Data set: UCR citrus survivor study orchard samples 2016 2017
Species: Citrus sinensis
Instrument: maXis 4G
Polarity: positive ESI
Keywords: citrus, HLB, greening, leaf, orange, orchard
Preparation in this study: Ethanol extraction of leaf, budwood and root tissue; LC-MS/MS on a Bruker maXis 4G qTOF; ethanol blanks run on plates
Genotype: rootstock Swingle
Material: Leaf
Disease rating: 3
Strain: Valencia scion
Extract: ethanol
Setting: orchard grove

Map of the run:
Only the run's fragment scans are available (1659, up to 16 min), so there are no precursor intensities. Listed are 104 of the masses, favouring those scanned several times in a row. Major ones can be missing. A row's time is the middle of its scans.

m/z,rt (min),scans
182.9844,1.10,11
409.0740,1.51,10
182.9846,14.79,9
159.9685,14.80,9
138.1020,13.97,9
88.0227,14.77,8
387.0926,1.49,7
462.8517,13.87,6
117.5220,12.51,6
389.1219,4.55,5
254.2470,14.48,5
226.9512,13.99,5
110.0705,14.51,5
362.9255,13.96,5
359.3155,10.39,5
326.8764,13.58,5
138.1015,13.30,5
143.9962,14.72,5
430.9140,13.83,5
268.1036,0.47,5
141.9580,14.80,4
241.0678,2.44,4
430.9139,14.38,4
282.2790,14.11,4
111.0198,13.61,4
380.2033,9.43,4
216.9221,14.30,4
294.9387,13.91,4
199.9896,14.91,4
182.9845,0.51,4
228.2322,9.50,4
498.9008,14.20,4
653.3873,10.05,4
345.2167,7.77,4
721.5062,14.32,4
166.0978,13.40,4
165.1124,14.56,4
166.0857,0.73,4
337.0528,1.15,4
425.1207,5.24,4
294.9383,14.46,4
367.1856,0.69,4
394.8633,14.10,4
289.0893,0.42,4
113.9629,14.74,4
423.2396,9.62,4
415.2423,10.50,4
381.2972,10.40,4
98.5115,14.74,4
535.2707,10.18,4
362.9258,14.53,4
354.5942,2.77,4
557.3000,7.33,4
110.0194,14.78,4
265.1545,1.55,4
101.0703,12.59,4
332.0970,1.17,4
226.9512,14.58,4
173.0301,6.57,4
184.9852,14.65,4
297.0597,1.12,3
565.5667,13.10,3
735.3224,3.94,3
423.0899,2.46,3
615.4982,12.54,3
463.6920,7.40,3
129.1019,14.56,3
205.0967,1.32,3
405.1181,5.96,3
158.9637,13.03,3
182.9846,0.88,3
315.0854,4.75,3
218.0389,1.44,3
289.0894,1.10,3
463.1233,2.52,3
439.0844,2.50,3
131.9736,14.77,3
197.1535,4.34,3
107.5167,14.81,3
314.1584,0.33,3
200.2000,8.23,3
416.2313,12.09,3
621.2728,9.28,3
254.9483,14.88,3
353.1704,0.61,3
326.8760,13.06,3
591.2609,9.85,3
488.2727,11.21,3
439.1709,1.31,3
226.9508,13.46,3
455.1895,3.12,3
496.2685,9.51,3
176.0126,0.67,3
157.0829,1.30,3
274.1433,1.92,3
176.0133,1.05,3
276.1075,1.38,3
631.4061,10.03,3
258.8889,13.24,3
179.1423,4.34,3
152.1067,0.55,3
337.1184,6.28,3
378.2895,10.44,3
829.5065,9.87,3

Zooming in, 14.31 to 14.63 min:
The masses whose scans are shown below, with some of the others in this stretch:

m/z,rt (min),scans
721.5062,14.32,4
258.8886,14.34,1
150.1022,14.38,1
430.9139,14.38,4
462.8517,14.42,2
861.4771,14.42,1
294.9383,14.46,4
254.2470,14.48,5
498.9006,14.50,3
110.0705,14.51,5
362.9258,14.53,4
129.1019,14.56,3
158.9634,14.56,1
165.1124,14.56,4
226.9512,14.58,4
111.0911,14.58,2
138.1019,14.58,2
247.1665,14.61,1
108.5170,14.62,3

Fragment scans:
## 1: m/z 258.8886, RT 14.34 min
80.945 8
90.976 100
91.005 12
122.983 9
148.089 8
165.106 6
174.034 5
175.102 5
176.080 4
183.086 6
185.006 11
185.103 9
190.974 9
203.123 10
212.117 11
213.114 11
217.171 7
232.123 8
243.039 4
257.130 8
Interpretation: Likely salt cluster ion: CH5O4Cl2Na3K+. A better scan would help confirm this.

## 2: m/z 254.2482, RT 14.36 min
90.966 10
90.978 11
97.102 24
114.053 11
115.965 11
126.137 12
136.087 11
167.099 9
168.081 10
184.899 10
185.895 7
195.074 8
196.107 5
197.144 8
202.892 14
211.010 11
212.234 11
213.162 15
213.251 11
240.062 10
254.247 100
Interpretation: Composition C16H32NO+; not identified further. A better scan would help confirm this.

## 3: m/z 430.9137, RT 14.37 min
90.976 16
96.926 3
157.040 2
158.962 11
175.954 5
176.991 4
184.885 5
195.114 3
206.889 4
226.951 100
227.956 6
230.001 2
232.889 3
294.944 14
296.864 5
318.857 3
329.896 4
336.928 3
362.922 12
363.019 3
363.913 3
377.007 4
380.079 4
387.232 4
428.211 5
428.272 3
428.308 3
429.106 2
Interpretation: Likely salt cluster ion.

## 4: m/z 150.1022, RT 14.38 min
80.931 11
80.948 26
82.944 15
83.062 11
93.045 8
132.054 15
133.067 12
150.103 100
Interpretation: Ion formula probably C8H12N3+. A better scan would help confirm this.

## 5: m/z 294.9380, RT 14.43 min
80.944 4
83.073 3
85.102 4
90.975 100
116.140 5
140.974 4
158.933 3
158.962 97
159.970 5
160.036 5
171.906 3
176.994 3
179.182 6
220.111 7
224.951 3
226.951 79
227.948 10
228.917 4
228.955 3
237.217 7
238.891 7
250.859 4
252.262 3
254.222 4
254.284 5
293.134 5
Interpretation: Likely salt cluster ion.

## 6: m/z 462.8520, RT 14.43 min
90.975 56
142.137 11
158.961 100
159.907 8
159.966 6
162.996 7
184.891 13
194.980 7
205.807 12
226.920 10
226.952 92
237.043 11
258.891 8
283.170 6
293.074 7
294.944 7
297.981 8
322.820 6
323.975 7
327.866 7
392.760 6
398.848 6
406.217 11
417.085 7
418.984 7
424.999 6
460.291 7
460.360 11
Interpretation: Likely inorganic or metal-containing ion.

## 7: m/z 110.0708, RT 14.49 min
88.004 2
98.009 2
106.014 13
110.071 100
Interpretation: Ion formula probably C5H8N3+. A better scan would help confirm this.

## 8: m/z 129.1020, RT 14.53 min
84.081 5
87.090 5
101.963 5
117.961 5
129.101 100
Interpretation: C6H13N2O+; most likely C6H12N2O as [M+H]+. No structure assigned.
Peak assignments: 129.101 C6H13N2O+ (precursor); 87.090 C4H11N2+; 84.081 C5H10N+

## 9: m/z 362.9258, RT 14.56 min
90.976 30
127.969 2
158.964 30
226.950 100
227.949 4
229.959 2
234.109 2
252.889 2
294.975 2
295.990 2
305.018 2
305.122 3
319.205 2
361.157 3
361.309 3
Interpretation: Likely salt cluster ion.

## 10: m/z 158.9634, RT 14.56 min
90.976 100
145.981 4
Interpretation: Likely salt cluster ion. A better scan would help confirm this.

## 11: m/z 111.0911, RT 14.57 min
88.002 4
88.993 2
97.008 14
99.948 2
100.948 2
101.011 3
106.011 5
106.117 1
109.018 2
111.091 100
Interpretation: Ion formula probably C6H11N2+.

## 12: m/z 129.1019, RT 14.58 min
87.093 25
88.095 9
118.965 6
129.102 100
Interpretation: C6H13N2O+; most likely C6H12N2O as [M+H]+. No structure assigned. A better scan would help confirm this.
Peak assignments: 129.102 C6H13N2O+ (precursor); 87.093 C4H11N2+
Chance of each structure for C6H12N2O [M+H]+: 1-Acetylpiperazine, CC(=O)N1CCNCC1, p=0.13; not listed, p=0.87

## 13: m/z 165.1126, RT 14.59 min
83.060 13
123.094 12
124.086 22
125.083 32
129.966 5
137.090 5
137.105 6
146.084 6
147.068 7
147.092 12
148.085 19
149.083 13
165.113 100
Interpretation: Composition C8H13N4+; not identified further.
Peak assignments: 165.113 C8H13N4+ (precursor); 149.083 C7H9N4+; 148.085 C8H10N3+; 125.083 C5H9N4+; 124.086 C6H10N3+; 83.060 C4H7N2+

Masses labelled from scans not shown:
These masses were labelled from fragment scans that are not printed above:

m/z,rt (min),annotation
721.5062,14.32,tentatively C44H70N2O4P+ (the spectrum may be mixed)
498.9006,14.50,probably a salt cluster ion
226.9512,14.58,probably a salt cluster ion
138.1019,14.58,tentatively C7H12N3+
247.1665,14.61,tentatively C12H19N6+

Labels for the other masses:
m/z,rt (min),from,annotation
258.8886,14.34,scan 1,probably a salt cluster ion
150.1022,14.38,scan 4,tentatively C8H12N3+
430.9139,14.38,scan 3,probably a salt cluster ion
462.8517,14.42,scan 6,probably an inorganic or metal-containing ion
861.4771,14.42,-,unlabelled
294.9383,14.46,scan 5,probably a salt cluster ion
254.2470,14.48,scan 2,probably C16H32NO+
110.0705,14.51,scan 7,tentatively C5H8N3+
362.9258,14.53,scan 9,probably a salt cluster ion
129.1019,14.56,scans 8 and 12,probably C6H12N2O [M+H]+
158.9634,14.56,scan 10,probably a salt cluster ion
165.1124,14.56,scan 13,C8H13N4+
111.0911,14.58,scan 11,tentatively C6H11N2+
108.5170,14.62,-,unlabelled